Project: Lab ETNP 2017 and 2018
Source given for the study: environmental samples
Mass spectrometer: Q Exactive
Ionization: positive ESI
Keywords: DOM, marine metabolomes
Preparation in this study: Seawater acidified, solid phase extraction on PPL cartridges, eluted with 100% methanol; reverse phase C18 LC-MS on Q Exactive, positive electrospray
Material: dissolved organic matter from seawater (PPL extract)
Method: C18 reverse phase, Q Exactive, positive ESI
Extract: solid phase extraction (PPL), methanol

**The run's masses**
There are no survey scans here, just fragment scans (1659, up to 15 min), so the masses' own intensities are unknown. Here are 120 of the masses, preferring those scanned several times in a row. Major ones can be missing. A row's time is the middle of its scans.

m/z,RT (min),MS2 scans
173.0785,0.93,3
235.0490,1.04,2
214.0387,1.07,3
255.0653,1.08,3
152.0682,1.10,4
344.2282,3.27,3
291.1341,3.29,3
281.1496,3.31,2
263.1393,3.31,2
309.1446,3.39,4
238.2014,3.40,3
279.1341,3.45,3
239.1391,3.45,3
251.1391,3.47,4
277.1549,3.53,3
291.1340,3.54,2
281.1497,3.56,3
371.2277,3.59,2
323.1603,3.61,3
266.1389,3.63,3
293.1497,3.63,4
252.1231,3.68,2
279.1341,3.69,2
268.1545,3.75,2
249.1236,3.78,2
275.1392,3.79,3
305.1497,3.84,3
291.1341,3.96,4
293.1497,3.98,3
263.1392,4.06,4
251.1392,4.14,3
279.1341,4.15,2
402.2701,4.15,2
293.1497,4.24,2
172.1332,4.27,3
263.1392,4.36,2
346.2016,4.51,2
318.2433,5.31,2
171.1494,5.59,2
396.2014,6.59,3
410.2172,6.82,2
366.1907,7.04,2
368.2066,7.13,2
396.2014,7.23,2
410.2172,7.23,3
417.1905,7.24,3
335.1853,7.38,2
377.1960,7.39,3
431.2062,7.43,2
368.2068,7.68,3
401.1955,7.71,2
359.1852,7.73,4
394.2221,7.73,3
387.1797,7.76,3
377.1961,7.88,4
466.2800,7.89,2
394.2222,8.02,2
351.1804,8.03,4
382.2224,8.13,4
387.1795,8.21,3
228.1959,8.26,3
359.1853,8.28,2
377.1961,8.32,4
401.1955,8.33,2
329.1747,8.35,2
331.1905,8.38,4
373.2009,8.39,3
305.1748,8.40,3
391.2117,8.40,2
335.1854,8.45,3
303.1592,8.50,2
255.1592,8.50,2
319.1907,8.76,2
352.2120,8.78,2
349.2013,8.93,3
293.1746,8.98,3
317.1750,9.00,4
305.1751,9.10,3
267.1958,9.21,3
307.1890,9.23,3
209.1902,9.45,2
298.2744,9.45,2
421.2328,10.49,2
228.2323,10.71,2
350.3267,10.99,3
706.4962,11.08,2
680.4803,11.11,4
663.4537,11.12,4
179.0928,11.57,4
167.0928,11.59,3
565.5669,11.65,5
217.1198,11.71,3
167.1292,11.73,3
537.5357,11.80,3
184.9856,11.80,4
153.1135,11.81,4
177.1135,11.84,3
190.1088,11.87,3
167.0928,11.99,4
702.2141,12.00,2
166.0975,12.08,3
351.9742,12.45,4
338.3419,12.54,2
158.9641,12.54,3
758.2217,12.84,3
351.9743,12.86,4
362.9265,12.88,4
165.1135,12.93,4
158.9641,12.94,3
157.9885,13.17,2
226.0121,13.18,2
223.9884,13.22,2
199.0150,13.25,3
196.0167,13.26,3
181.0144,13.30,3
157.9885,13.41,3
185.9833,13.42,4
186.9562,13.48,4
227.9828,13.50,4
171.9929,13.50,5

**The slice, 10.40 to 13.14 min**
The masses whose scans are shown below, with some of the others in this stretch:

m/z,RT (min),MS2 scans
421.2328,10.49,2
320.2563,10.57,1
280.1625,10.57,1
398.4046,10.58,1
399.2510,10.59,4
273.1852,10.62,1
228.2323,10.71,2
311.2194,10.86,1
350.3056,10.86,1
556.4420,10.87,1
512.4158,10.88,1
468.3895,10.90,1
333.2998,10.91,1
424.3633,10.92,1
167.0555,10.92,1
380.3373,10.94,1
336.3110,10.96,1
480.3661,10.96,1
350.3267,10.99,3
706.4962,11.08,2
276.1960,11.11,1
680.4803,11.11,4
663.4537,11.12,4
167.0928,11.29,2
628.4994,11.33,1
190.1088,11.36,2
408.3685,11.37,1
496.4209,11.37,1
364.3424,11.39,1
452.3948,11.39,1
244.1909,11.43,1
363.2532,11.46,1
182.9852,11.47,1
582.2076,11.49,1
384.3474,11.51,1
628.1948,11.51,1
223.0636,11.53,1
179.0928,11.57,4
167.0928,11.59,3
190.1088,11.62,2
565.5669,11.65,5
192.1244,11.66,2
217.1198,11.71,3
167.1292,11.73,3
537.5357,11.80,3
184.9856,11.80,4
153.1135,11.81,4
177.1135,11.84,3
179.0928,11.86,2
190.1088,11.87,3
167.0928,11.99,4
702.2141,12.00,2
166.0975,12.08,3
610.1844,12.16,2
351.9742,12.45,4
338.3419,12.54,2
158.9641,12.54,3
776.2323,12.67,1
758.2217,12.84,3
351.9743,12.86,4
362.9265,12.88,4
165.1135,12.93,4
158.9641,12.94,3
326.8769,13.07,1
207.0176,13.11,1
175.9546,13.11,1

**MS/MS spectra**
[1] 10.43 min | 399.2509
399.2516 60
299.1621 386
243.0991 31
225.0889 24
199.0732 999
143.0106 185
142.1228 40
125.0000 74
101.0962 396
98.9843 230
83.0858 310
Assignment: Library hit: Tri(butoxyethyl)phosphate; C18H39O7P; [M+H]+; CCCCOCCOP(=O)(OCCOCCCC)OCCOCCCC. Class: Organic acids and derivatives / Organic phosphoric acids and derivatives.
Peaks: m/z 399.2516 C18H40O7P+ (precursor); m/z 299.1621 C12H28O6P+ loss of C6H12O; m/z 243.0991 C8H20O6P+ loss of C10H20O; m/z 225.0889 C8H18O5P+ loss of C10H22O2; m/z 199.0732 C6H16O5P+; m/z 143.0106 C2H8O5P+; m/z 125.0000 C2H6O4P+; m/z 101.0962 C6H13O+; m/z 98.9843 H4O4P+; m/z 83.0858 C6H11+

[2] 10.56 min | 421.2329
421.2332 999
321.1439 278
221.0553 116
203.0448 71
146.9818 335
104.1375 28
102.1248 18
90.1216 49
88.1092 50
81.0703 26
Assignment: Ion C18H39NaO7P+, likely [M+Na]+ of C18H39O7P; structure open. Class: Organic phosphoric acids and derivatives.
Ranked candidates for C18H39O7P [M+Na]+: 17% Tri(butoxyethyl)phosphate, CCCCOCCOP(=O)(OCCOCCCC)OCCOCCCC; 83% none of these
Peaks: m/z 421.2332 C18H39NaO7P+ (precursor); m/z 321.1439 C12H27NaO6P+ loss of C6H12O; m/z 221.0553 C6H15NaO5P+; m/z 203.0448 C6H13NaO4P+; m/z 146.9818 C2H5NaO4P+; m/z 81.0703 C6H9+

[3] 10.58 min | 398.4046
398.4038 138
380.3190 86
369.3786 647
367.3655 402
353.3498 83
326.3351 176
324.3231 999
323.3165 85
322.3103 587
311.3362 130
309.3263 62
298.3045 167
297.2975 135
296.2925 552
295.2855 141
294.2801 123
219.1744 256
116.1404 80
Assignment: Not annotated.

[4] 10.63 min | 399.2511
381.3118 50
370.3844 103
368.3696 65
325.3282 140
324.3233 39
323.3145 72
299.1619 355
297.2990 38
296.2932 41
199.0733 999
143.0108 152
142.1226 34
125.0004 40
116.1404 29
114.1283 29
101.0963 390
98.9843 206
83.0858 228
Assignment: Level 3: C18H39O7P | [M+H]+ | Tri(butoxyethyl)phosphate or isomer | CCCCOCCOP(=O)(OCCOCCCC)OCCOCCCC. Belongs to Organic phosphoric acids and derivatives.
Peaks: m/z 299.1619 C12H28O6P+ loss of C6H12O; m/z 199.0733 C6H16O5P+; m/z 143.0108 C2H8O5P+; m/z 125.0004 C2H6O4P+; m/z 101.0963 C6H13O+; m/z 98.9843 H4O4P+; m/z 83.0858 C6H11+

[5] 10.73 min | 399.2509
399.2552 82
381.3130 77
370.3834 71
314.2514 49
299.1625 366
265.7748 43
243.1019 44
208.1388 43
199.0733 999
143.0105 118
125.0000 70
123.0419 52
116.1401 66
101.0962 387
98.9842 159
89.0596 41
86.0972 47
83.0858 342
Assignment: C18H39O7P, [M+H]+: Tri(butoxyethyl)phosphate or an isomer (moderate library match). CCCCOCCOP(=O)(OCCOCCCC)OCCOCCCC. Class: Organic acids and derivatives / Organic phosphoric acids and derivatives.
Peaks: m/z 399.2552 C18H40O7P+ (precursor); m/z 299.1625 C12H28O6P+ loss of C6H12O; m/z 199.0733 C6H16O5P+; m/z 143.0105 C2H8O5P+; m/z 125.0000 C2H6O4P+; m/z 101.0962 C6H13O+; m/z 98.9842 H4O4P+; m/z 83.0858 C6H11+

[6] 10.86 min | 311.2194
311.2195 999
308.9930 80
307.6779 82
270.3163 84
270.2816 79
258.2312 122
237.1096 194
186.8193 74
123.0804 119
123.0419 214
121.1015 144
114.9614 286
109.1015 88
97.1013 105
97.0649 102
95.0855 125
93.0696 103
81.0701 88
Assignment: Tentative composition C16H32NaO4+. This scan alone may not settle the call.

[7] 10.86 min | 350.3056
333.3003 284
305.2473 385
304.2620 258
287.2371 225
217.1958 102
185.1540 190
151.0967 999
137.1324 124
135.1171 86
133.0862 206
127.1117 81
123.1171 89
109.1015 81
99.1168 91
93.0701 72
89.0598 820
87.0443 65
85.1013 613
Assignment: Tentative composition C22H40NO2+.
Peaks: m/z 305.2473 C20H33O2+ loss of C2H7N; m/z 287.2371 C20H31O+; m/z 217.1958 C16H25+ loss of C6H15NO2; m/z 185.1540 C11H21O2+ loss of C11H19N; m/z 137.1324 C10H17+; m/z 135.1171 C10H15+; m/z 127.1117 C8H15O+; m/z 123.1171 C9H15+; m/z 109.1015 C8H13+; m/z 99.1168 C7H15+; m/z 93.0701 C7H9+; m/z 87.0443 C4H7O2+; m/z 85.1013 C6H13+

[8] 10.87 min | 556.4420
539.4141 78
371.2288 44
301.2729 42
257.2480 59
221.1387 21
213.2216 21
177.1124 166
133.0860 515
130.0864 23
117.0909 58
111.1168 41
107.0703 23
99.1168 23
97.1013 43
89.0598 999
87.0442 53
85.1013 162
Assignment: [M+NH4]+ of C28H58O9; a weak lead is Octaethylene glycol monododecyl ether, CCCCCCCCCCCCOCCOCCOCCOCCOCCOCCOCCOCCO or something close to it. Class: Organooxygen compounds.
Peaks: m/z 371.2288 C16H35O9+ loss of C12H27N; m/z 257.2480 C16H33O2+; m/z 177.1124 C8H17O4+; m/z 133.0860 C6H13O3+; m/z 117.0909 C6H13O2+; m/z 111.1168 C8H15+; m/z 97.1013 C7H13+; m/z 89.0598 C4H9O2+; m/z 87.0442 C4H7O2+; m/z 85.1013 C6H13+

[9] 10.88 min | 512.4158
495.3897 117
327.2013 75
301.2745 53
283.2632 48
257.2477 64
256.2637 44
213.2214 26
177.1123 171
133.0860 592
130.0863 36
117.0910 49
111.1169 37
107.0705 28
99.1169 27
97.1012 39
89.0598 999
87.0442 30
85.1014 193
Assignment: [M+NH4]+ of C26H54O8; probably Dodecylheptaglycol, CCCCCCCCCCCCOCCOCCOCCOCCOCCOCCOCCO or a near isomer. Class: Organooxygen compounds.
Peaks: m/z 495.3897 C26H55O8+ loss of NH3; m/z 327.2013 C14H31O8+ loss of C12H27N; m/z 257.2477 C16H33O2+; m/z 256.2637 C16H34NO+; m/z 177.1123 C8H17O4+; m/z 133.0860 C6H13O3+; m/z 117.0910 C6H13O2+; m/z 89.0598 C4H9O2+; m/z 85.1014 C6H13+

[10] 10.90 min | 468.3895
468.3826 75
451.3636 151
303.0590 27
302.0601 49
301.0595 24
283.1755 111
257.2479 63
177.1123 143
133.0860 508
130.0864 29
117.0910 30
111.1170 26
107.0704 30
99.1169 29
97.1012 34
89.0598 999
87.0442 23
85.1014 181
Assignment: Ion C24H54NO7+, likely [M+NH4]+ of C24H50O7; structure open. Class: Organooxygen compounds.
Ranked candidates for C24H50O7 [M+NH4]+: 38% Hexaethylene glycol monododecyl ether, CCCCCCCCCCCCOCCOCCOCCOCCOCCOCCO; 5% CCCCCCCCCCC(C)OCCOCCOCCOCCOCCOCCO (in silico); 57% none of these
Peaks: m/z 451.3636 C24H51O7+ loss of NH3; m/z 283.1755 C12H27O7+ loss of C12H27N; m/z 257.2479 C16H33O2+; m/z 85.1014 C6H13+

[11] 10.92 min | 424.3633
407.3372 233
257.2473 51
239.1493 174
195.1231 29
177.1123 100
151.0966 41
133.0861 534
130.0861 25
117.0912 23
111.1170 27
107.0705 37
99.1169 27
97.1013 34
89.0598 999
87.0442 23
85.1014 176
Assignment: [M+NH4]+ of C22H46O6; probably Laureth-5, CCCCCCCCCCCCOCCOCCOCCOCCOCCO or a near isomer. Class: Organooxygen compounds.
Peaks: m/z 407.3372 C22H47O6+ loss of NH3; m/z 239.1493 C10H23O6+ loss of C12H27N; m/z 151.0966 C6H15O4+; m/z 85.1014 C6H13+

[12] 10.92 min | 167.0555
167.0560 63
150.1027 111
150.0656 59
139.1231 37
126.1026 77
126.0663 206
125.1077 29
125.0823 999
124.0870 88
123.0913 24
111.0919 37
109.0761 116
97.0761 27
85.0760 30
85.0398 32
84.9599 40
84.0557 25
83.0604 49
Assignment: No confident match or formula.

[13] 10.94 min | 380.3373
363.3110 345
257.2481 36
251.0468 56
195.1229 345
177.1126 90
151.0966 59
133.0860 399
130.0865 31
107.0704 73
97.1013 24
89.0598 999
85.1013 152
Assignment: [M+NH4]+ of C20H42O5; probably 3,6,9,12-Tetraoxatetracosan-1-ol, CCCCCCCCCCCCOCCOCCOCCOCCO or a near isomer. Class: Organooxygen compounds.
Peaks: m/z 363.3110 C20H43O5+ loss of NH3; m/z 195.1229 C8H19O5+ loss of C12H27N; m/z 151.0966 C6H15O4+; m/z 107.0704 C4H11O3+; m/z 85.1013 C6H13+

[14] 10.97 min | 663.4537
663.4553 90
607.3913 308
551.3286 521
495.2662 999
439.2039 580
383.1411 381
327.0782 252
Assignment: Tris(2,4-di-tert-butylphenyl)phosphate, C42H63O4P, [M+H]+, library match (level 2). SMILES c1(C(C)(C)C)ccc(OP(=O)(Oc2ccc(C(C)(C)C)cc2C(C)(C)C)Oc2ccc(C(C)(C)C)cc2C(C)(C)C)c(C(C)(C)C)c1. Class: Organic acids and derivatives / Organic phosphoric acids and derivatives.
Peaks: m/z 663.4553 C42H64O4P+ (precursor); m/z 607.3913 C38H56O4P+ loss of C4H8; m/z 551.3286 C34H48O4P+ loss of C8H16; m/z 495.2662 C30H40O4P+ loss of C12H24; m/z 439.2039 C26H32O4P+; m/z 383.1411 C22H24O4P+

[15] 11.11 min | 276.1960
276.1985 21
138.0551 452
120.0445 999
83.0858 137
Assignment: [M+H]+ of C17H25NO2; best candidate, uncertain: Menthyl anthranilate, CC1CCC(C(C)C)C(OC(=O)c2ccccc2N)C1. Class: Prenol lipids.
Ranked candidates for C17H25NO2 [M+H]+: 69% Menthyl anthranilate, CC1CCC(C(C)C)C(OC(=O)c2ccccc2N)C1; 15% Citronellyl anthranilate, CC(C)=CCCC(C)CCOC(=O)c1ccccc1N; 16% none of these
Peaks: m/z 276.1985 C17H26NO2+ (precursor); m/z 138.0551 C7H8NO2+ loss of C10H18; m/z 120.0445 C7H6NO+ loss of C10H20O; m/z 83.0858 C6H11+ loss of C11H15NO2

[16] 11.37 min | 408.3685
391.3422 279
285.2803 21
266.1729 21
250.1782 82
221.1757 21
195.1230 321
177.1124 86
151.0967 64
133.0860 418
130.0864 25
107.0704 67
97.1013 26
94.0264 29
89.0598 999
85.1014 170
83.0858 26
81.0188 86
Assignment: [M+NH4]+ of C22H46O5; a weak lead is 2-[2-[2-(2-tetradecoxyethoxy)ethoxy]ethoxy]ethanol, CCCCCCCCCCCCCCOCCOCCOCCOCCO or something close to it. Class: Organooxygen compounds.
Peaks: m/z 391.3422 C22H47O5+ loss of NH3; m/z 195.1230 C8H19O5+; m/z 151.0967 C6H15O4+; m/z 107.0704 C4H11O3+; m/z 85.1014 C6H13+

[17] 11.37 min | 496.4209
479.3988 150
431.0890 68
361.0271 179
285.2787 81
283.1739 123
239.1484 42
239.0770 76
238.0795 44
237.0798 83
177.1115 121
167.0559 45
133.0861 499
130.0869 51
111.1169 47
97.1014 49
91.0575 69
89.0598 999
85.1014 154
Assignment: [M+NH4]+ of C26H54O7; a weak lead is 3,6,9,12,15,18-Hexaoxadotriacontan-1-ol, CCCCCCCCCCCCCCOCCOCCOCCOCCOCCOCCO or something close to it. Class: Organooxygen compounds.
Peaks: m/z 239.1484 C10H23O6+; m/z 167.0559 C5H11O6+; m/z 111.1169 C8H15+; m/z 97.1014 C7H13+; m/z 85.1014 C6H13+

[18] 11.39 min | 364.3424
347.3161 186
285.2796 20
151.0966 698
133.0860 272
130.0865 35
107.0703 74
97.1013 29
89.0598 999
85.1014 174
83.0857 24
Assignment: [M+NH4]+ of C20H42O4; a weak lead is 2-[2-(2-tetradecoxyethoxy)ethoxy]ethanol, CCCCCCCCCCCCCCOCCOCCOCCO or something close to it. Class: Organooxygen compounds.
Peaks: m/z 347.3161 C20H43O4+ loss of NH3; m/z 151.0966 C6H15O4+; m/z 107.0703 C4H11O3+; m/z 85.1014 C6H13+

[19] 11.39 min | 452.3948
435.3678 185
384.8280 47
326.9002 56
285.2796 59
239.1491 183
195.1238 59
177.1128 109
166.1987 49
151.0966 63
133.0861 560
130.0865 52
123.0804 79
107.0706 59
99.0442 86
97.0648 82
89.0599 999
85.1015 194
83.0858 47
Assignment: [M+NH4]+ of C24H50O6; probably CCCCCCCCCCCCCCOCCOCCOCCOCCOCCO or a near isomer. Class: Organooxygen compounds.
Peaks: m/z 435.3678 C24H51O6+ loss of NH3; m/z 239.1491 C10H23O6+; m/z 195.1238 C8H19O5+; m/z 151.0966 C6H15O4+; m/z 123.0804 C8H11O+; m/z 107.0706 C4H11O3+; m/z 99.0442 C5H7O2+; m/z 97.0648 C6H9O+; m/z 85.1015 C6H13+; m/z 83.0858 C6H11+

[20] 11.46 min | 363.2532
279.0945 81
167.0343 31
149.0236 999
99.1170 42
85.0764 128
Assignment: Ion C22H35O4+, likely [M+H]+ of C22H34O4; structure open. Class: Benzene and substituted derivatives.
Ranked candidates for C22H34O4 [M+H]+: 12% Diisoheptyl phthalate, CC(C)CCCCOC(=O)c1ccccc1C(=O)OCCCCC(C)C; 9% Diheptyl phthalate, CCCCCCCOC(=O)c1ccccc1C(=O)OCCCCCCC; 7% bis(2,4-dimethylpentan-3-yl) benzene-1,2-dicarboxylate, CC(C)C(OC(=O)c1ccccc1C(=O)OC(C(C)C)C(C)C)C(C)C; 3% bis(2-ethylpentyl) benzene-1,2-dicarboxylate, CCCC(CC)COC(=O)c1ccccc1C(=O)OCC(CC)CCC; 69% none of these
Peaks: m/z 149.0236 C8H5O3+; m/z 99.1170 C7H15+

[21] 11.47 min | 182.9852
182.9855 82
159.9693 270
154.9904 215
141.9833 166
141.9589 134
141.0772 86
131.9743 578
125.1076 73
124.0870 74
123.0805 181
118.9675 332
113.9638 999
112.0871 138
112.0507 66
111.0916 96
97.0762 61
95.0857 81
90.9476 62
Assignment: Probably not a sample metabolite as such: iron adduct ion, FeC5H7N2O2+. This scan alone may not settle the call.

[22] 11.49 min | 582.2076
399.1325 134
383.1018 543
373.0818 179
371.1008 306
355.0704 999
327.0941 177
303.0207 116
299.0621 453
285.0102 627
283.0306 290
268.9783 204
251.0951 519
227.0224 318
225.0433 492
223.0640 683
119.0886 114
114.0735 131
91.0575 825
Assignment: Likely siloxane background ion.

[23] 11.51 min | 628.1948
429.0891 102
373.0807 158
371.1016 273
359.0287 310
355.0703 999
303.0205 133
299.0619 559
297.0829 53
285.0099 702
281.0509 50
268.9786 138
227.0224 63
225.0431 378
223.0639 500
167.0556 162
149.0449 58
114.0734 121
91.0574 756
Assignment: Likely siloxane background ion.

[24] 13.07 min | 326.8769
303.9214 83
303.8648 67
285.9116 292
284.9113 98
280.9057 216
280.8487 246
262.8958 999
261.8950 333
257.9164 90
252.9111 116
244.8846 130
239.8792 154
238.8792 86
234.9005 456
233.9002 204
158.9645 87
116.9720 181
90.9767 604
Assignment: Likely inorganic or metal-containing ion.

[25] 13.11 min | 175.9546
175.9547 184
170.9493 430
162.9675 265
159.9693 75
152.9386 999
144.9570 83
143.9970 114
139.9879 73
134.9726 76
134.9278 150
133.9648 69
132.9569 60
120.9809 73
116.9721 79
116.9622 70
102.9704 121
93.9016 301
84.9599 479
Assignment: Likely inorganic or metal-containing ion.

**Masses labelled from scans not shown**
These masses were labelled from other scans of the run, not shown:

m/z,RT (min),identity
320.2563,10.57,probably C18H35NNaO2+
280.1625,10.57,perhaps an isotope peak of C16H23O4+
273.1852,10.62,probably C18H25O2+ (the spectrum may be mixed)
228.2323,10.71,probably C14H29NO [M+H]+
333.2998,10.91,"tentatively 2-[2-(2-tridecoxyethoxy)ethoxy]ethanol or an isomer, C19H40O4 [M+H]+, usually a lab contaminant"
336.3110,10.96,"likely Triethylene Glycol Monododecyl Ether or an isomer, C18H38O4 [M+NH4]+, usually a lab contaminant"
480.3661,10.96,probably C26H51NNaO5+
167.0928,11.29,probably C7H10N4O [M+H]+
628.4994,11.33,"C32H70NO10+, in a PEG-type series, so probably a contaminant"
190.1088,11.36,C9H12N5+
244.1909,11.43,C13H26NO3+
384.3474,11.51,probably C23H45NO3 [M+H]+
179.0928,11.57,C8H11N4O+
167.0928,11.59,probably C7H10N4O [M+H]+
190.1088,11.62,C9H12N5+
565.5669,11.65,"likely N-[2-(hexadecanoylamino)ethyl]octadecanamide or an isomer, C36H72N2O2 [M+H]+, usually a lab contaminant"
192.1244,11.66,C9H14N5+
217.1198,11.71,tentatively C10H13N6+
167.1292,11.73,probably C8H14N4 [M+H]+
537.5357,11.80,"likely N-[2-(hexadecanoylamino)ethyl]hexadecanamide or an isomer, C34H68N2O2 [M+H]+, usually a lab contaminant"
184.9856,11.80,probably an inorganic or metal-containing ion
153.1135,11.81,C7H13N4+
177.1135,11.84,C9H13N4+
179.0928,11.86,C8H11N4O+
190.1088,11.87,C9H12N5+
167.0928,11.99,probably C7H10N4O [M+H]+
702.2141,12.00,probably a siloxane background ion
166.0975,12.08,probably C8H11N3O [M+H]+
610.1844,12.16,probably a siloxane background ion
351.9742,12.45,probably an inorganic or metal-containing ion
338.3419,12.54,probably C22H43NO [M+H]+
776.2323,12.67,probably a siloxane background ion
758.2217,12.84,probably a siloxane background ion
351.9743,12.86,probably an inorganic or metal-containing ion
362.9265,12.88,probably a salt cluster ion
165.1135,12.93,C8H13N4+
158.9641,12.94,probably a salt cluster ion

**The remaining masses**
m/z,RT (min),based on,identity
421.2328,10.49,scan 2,probably C18H39O7P [M+Na]+
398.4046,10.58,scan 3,no label
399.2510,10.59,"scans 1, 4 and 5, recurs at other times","putatively Tri(butoxyethyl)phosphate, C18H39O7P [M+H]+, usually a lab contaminant (perhaps background, or a peak's tail)"
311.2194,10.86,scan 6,tentatively C16H32NaO4+
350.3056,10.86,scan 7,tentatively C22H40NO2+
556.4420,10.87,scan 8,"tentatively Octaethylene glycol monododecyl ether or an isomer, C28H58O9 [M+NH4]+, usually a lab contaminant"
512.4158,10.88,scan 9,"likely Dodecylheptaglycol or an isomer, C26H54O8 [M+NH4]+, usually a lab contaminant"
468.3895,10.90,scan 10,"probably C24H50O7 [M+NH4]+, in a PEG-type series, so probably a contaminant"
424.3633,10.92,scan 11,"likely Laureth-5 or an isomer, C22H46O6 [M+NH4]+, usually a lab contaminant"
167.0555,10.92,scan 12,no label
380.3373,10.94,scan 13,"likely 3,6,9,12-Tetraoxatetracosan-1-ol or an isomer, C20H42O5 [M+NH4]+, usually a lab contaminant"
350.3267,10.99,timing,"probably [M+NH4]+ of the molecule that gives 333.2998 (tentatively 2-[2-(2-tridecoxyethoxy)ethoxy]ethanol or an isomer), usually a lab contaminant"
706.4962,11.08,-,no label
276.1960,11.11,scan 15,"tentatively Menthyl anthranilate, C17H25NO2 [M+H]+"
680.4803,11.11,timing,"probably [M+NH4]+ of the molecule that gives 663.4537 (putatively Tris(2,4-di-tert-butylphenyl)phosphate), usually a lab contaminant"
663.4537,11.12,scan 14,"putatively Tris(2,4-di-tert-butylphenyl)phosphate, C42H63O4P [M+H]+, usually a lab contaminant"
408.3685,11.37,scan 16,"tentatively 2-[2-[2-(2-tetradecoxyethoxy)ethoxy]ethoxy]ethanol or an isomer, C22H46O5 [M+NH4]+, usually a lab contaminant"
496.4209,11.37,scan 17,"tentatively 3,6,9,12,15,18-Hexaoxadotriacontan-1-ol or an isomer, C26H54O7 [M+NH4]+, usually a lab contaminant"
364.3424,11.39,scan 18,"tentatively 2-[2-(2-tetradecoxyethoxy)ethoxy]ethanol or an isomer, C20H42O4 [M+NH4]+, usually a lab contaminant"
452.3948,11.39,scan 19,"likely CCCCCCCCCCCCCCOCCOCCOCCOCCOCCO or an isomer, C24H50O6 [M+NH4]+, usually a lab contaminant"
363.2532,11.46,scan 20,probably C22H34O4 [M+H]+
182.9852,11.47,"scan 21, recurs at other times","probably an iron adduct ion (perhaps background, or a peak's tail)"
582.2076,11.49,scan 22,probably a siloxane background ion
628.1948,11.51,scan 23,probably a siloxane background ion
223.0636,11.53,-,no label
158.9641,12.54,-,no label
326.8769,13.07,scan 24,probably an inorganic or metal-containing ion
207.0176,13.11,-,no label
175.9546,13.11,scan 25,probably an inorganic or metal-containing ion

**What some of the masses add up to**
- At 10.91 min, 2 masses probably come from one molecule, tentatively 2-[2-(2-tridecoxyethoxy)ethoxy]ethanol or an isomer (C19H40O4), usually a lab contaminant: 333.2998 [M+H]+ and 350.3267 [M+NH4]+.
- At 11.12 min, 2 masses probably come from one molecule, putatively Tris(2,4-di-tert-butylphenyl)phosphate (C42H63O4P), usually a lab contaminant: 663.4537 [M+H]+ and 680.4803 [M+NH4]+.